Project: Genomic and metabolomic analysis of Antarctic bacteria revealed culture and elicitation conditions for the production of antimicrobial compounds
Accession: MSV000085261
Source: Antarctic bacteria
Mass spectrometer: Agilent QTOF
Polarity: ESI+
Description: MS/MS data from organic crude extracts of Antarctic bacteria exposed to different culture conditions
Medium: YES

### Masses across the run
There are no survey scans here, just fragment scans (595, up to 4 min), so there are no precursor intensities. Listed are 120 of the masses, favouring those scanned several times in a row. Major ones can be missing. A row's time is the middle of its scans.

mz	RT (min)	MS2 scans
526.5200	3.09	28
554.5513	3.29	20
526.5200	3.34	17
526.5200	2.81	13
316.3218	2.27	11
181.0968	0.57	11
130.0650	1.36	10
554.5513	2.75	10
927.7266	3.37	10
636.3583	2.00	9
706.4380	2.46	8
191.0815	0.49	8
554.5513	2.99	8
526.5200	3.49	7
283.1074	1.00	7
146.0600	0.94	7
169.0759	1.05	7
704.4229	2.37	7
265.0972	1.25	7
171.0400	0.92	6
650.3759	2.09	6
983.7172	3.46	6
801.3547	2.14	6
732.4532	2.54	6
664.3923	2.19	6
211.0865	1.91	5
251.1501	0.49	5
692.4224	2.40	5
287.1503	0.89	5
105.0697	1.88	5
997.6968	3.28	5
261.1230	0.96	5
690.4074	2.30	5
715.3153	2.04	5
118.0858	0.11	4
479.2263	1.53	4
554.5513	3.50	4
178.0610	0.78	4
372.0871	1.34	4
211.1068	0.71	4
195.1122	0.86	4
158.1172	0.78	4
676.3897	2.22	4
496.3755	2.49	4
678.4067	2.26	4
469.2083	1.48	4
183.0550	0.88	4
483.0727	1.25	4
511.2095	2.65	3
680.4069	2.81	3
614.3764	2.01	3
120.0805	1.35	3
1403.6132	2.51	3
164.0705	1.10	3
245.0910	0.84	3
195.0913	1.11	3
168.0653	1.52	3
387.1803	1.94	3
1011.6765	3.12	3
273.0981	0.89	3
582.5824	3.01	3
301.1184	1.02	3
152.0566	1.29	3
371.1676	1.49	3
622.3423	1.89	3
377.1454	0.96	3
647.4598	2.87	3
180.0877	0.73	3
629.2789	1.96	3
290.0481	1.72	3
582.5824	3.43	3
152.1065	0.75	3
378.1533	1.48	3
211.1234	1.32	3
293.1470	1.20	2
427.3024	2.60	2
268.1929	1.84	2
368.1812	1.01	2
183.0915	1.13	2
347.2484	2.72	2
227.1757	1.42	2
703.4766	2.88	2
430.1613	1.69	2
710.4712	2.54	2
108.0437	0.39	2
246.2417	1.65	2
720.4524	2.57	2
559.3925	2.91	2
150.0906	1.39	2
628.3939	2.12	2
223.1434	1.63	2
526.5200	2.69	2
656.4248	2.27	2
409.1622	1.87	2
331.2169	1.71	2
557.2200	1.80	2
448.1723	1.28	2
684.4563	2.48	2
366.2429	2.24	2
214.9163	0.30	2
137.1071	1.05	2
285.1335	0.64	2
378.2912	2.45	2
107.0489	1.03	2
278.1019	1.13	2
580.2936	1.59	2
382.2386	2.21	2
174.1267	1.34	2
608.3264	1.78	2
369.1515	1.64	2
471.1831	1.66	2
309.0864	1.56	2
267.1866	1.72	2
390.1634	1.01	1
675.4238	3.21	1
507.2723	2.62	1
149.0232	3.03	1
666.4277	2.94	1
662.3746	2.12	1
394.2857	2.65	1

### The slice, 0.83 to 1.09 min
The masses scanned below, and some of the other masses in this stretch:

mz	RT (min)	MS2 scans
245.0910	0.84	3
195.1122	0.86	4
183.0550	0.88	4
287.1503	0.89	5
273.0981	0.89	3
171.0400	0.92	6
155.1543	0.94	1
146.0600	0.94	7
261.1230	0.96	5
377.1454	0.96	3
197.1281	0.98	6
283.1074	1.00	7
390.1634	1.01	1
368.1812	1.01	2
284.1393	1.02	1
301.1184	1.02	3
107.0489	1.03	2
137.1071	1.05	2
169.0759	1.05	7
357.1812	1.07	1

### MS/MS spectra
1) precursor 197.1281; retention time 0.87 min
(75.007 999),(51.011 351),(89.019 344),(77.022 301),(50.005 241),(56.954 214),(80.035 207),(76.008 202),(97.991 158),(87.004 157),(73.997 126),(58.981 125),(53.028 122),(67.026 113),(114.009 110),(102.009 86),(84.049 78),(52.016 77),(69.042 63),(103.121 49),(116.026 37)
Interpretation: Best ion formula, uncertain: C10H17N2O2+. This ion alone may not settle the call. Much of the strong signal is not assigned to this ion.

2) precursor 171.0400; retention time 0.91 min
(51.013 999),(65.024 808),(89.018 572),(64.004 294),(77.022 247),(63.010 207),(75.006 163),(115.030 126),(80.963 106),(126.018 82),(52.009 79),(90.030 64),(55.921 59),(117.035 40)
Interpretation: Best ion formula, uncertain: C9H8NaO2+. This ion alone may not settle the call. Much of the strong signal is not assigned to this ion.

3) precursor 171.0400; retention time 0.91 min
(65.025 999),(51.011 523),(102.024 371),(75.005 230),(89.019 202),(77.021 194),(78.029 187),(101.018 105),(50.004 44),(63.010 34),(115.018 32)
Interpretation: Best ion formula, uncertain: C9H8NaO2+. This ion alone may not settle the call. Much of the strong signal is not assigned to this ion.

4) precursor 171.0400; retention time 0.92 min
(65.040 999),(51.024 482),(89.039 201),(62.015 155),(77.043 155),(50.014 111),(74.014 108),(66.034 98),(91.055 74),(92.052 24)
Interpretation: Best ion formula, uncertain: C9H8NaO2+. This ion alone may not settle the call. Estimated probability 0.63.
Fragment ions: 91.055 C7H7+ | 89.039 C7H5+ | 65.040 C5H5+ | 51.024 C4H3+

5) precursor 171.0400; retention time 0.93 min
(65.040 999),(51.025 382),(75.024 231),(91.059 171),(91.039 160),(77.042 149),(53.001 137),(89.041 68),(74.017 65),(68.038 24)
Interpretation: Best ion formula, uncertain: C9H8NaO2+. This ion alone may not settle the call.

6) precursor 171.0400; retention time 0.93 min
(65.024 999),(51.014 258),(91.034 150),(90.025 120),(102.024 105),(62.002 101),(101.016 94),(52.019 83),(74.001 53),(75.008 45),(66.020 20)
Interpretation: Best ion formula, uncertain: C9H8NaO2+. This ion alone may not settle the call. Much of the strong signal is not assigned to this ion.

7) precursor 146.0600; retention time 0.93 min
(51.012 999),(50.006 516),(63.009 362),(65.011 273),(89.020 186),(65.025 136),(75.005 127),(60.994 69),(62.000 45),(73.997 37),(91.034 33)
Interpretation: Best ion formula, uncertain: C9H8NO+. Estimated probability 0.87.

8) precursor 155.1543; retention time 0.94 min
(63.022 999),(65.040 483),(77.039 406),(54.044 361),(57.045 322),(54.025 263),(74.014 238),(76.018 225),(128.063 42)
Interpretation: Best ion formula, uncertain: C9H19N2+. This scan alone may not settle the call. Estimated probability 0.90.
Fragment ions: 77.039 C6H5+ | 63.022 C5H3+ | 57.045 C2H5N2+

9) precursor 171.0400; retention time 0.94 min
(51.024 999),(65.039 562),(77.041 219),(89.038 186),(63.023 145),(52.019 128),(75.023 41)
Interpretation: Best ion formula, uncertain: C9H8NaO2+. This ion alone may not settle the call. Estimated probability 0.76.
Fragment ions: 89.038 C7H5+ | 65.039 C5H5+ | 63.023 C5H3+ | 51.024 C4H3+

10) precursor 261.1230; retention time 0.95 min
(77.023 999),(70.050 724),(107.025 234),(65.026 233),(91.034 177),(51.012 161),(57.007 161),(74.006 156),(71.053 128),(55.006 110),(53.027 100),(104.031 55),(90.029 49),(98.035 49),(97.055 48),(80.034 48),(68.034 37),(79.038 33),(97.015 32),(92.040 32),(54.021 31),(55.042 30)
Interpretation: [M+H]+ of C14H16N2O3; a weak lead is cyclo(tyrosyl-prolyl), O=C1NC(Cc2ccc(O)cc2)C(=O)N2CCCC12 or something close to it. This scan alone may not settle the call. Estimated probability 0.67.
Fragment ions: 107.025 C5H3N2O+ | 80.034 CH6NO3+ | 77.023 C2H5O3+

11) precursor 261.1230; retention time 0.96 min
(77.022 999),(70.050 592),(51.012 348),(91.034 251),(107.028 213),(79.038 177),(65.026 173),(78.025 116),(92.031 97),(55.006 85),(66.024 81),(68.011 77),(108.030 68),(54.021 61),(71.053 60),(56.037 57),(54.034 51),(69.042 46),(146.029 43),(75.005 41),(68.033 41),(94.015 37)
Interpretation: Composition C14H17N2O3+; not identified further. This scan alone may not settle the call.

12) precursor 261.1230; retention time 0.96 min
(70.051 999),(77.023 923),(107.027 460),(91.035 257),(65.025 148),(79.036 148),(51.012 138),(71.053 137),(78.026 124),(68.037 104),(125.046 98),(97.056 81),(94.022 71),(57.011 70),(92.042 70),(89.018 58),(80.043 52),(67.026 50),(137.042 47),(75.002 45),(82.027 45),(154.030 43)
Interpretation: [M+H]+ of C14H16N2O3; a weak lead is cyclo(tyrosyl-prolyl), O=C1NC(Cc2ccc(O)cc2)C(=O)N2CCCC12 or something close to it. This scan alone may not settle the call. Estimated probability 0.67.
Fragment ions: 82.027 C4H4NO+ | 77.023 C2H5O3+ | 65.025 CH5O3+

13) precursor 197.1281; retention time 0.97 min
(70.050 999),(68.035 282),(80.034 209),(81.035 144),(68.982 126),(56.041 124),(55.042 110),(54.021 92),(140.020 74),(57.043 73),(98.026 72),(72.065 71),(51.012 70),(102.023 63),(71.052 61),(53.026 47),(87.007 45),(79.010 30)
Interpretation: Best ion formula, uncertain: C10H17N2O2+. This scan alone may not settle the call. Much of the strong signal is not assigned to this ion.

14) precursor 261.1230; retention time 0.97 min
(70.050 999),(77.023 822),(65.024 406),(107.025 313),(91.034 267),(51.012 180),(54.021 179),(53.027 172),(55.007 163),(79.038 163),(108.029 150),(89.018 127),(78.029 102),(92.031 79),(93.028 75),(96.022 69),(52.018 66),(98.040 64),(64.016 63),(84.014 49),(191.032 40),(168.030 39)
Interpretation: Composition C14H17N2O3+; not identified further. This scan alone may not settle the call. Estimated probability 0.92.
Fragment ions: 107.025 C5H3N2O+ | 79.038 C2H7O3+ | 77.023 C2H5O3+ | 65.024 CH5O3+ | 64.016 C4H2N+

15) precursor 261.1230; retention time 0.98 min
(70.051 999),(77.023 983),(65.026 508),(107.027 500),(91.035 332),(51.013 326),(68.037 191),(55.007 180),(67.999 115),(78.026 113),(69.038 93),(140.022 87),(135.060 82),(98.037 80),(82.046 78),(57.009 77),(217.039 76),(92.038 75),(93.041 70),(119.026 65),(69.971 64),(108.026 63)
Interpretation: C14H17N2O3+; most likely C14H16N2O3 as [M+H]+. No structure assigned. This scan alone may not settle the call. Estimated probability 0.79.
Fragment ions: 77.023 C2H5O3+

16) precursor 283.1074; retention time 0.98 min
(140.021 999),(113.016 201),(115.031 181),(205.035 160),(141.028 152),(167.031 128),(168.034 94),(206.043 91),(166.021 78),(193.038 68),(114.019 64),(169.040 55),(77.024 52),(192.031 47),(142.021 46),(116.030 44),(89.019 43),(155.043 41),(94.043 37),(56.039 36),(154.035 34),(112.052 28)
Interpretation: C16H15N2O3+; most likely C16H14N2O3 as [M+H]+. No structure assigned. Estimated probability 0.90. Class: Harmala alkaloids. This scan alone may not settle the call.
Fragment ions: 141.028 C5H5N2O3+ | 77.024 C2H5O3+

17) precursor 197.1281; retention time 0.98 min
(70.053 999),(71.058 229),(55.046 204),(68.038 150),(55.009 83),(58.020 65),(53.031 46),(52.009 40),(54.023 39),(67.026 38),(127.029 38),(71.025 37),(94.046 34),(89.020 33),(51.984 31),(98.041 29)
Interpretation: Best ion formula, uncertain: C10H17N2O2+. This scan alone may not settle the call. Estimated probability 0.85.
Candidates for C10H16N2O2 [M+H]+, with the chance of each: 0.13 2-(pyrrolidine-1-carbonyl)pyrrolidine-1-carbaldehyde, O=CN1CCCC1C(=O)N1CCCC1 | 0.87 not listed

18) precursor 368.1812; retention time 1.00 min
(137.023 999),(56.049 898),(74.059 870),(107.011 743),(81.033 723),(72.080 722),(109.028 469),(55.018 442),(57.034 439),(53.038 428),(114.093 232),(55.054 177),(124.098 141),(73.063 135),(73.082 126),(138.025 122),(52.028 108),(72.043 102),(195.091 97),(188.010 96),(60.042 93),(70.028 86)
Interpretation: C17H26N3O6+; most likely C17H25N3O6 as [M+H]+. No structure assigned. Estimated probability 0.73.
Fragment ions: 195.091 C13H11N2+ | 137.023 C7H5O3+ | 109.028 C6H5O2+ | 81.033 C5H5O+ | 74.059 C3H8NO+ | 72.080 C4H10N+ | 72.043 C3H6NO+ | 70.028 C3H4NO+ | 57.034 C3H5O+ | 56.049 C3H6N+ | 55.054 C4H7+ | 55.018 C3H3O+ | 53.038 C4H5+

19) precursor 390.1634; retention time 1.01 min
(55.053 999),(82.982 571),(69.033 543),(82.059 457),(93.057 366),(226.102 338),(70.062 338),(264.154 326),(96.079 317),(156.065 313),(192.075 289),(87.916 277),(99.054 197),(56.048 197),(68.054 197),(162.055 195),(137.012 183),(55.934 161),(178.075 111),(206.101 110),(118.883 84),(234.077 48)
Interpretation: Comes out with scan 18, and together they fit one molecule, C17H25N3O6, as [M+H]+ there and [M+Na]+ here. That would make the ion C17H25N3NaO6+.
Fragment ions: 234.077 C12H12NO4+ | 206.101 C8H16NO5+ | 162.055 C9H8NO2+ | 156.065 C7H10NO3+ | 69.033 C4H5O+ | 55.053 C4H7+

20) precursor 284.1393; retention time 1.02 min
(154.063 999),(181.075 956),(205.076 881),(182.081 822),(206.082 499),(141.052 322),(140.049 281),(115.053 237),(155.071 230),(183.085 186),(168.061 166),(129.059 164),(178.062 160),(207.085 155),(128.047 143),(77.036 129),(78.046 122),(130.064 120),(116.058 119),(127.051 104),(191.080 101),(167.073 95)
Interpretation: C16H18N3O2+; most likely C16H17N3O2 as [M+H]+. No structure assigned. Estimated probability 0.78.
Fragment ions: 205.076 C14H9N2+ | 191.080 C10H11N2O2+ | 181.075 C12H9N2+ | 154.063 C11H8N+ | 140.049 C10H6N+ | 130.064 C9H8N+ | 128.047 C9H6N+ | 127.051 C5H7N2O2+ | 115.053 C9H7+

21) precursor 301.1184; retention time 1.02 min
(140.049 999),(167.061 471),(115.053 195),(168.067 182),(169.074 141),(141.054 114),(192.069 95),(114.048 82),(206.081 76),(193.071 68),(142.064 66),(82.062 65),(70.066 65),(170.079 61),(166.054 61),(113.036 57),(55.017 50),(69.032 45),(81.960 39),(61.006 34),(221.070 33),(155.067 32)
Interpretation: C16H17N2O4+; most likely C16H16N2O4 as [M+H]+. No structure assigned. Estimated probability 0.97.
Candidates for C16H16N2O4 [M+H]+, with the chance of each: 0.47 3,4,5-trihydroxy-1-(9H-pyrido[3,4-b]indol-1-yl)pentan-1-one, O=C(CC(O)C(O)CO)c1nccc2c1[nH]c1ccccc12 | 0.03 O=C(c1nccc2c1[nH]c1ccccc12)C(O)CC(O)CO (in silico) | 0.50 not listed
Fragment ions: 206.081 C11H12NO3+ | 167.061 C11H7N2+ | 142.064 C10H8N+ | 140.049 C10H6N+ | 115.053 C9H7+ | 113.036 C4H5N2O2+ | 70.066 C4H8N+ | 69.032 C4H5O+ | 55.017 C3H3O+

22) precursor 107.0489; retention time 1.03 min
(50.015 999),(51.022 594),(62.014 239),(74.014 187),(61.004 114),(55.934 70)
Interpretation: Composition C7H7O+; not identified further. Estimated probability 0.99.
Fragment ions: 51.022 C4H3+

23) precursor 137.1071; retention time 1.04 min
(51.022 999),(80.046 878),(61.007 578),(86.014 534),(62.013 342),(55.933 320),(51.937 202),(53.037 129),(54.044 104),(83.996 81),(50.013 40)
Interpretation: Composition C8H13N2+; not identified further. Much of the strong signal is not assigned to this ion.

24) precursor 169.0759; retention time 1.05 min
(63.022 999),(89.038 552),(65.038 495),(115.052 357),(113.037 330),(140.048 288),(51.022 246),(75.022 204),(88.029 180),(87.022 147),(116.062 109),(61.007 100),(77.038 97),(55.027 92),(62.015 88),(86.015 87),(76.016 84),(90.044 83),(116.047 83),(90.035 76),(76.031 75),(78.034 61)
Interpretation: [M+H]+ of C11H8N2; best candidate, uncertain: Norharman, c1ccc2c(c1)[nH]c1cnccc12. Estimated probability 0.52.
Candidates for C11H8N2 [M+H]+, with the chance of each: 0.52 Norharman, c1ccc2c(c1)[nH]c1cnccc12 | 0.04 C1=Cc2c[nH]c3cccc(c23)C=N1 | 0.44 not listed
Fragment ions: 140.048 C10H6N+ | 113.037 C9H5+ | 90.035 C6H4N+ | 89.038 C7H5+ | 78.034 C5H4N+ | 77.038 C6H5+ | 65.038 C5H5+ | 63.022 C5H3+ | 55.027 C2H3N2+ | 51.022 C4H3+

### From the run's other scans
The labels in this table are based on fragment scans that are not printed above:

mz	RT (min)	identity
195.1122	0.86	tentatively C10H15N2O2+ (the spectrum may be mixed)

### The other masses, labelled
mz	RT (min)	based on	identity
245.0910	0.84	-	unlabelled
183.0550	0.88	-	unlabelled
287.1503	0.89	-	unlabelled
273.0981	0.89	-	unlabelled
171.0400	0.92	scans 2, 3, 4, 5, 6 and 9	tentatively C9H8NaO2+ (the spectrum may be mixed)
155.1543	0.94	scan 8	tentatively C9H19N2+
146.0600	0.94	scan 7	tentatively C9H8NO+
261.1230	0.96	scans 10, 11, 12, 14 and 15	tentatively cyclo(tyrosyl-prolyl) or an isomer, C14H16N2O3 [M+H]+
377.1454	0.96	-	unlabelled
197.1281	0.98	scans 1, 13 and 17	tentatively C10H17N2O2+ (the spectrum may be mixed)
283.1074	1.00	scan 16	probably C16H14N2O3 [M+H]+
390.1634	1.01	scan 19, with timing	probably [M+Na]+ of the molecule that gives 368.1812 (C17H25N3O6)
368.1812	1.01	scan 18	probably C17H25N3O6 [M+H]+
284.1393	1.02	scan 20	probably C16H17N3O2 [M+H]+
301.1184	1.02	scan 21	probably C16H16N2O4 [M+H]+
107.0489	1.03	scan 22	C7H7O+
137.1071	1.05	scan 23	probably C8H13N2+ (the spectrum may be mixed)
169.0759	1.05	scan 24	tentatively Norharman, C11H8N2 [M+H]+
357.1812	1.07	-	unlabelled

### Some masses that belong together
- At 1.01 min, 2 masses probably come from one molecule, C17H25N3O6: 368.1812 [M+H]+ and 390.1634 [M+Na]+.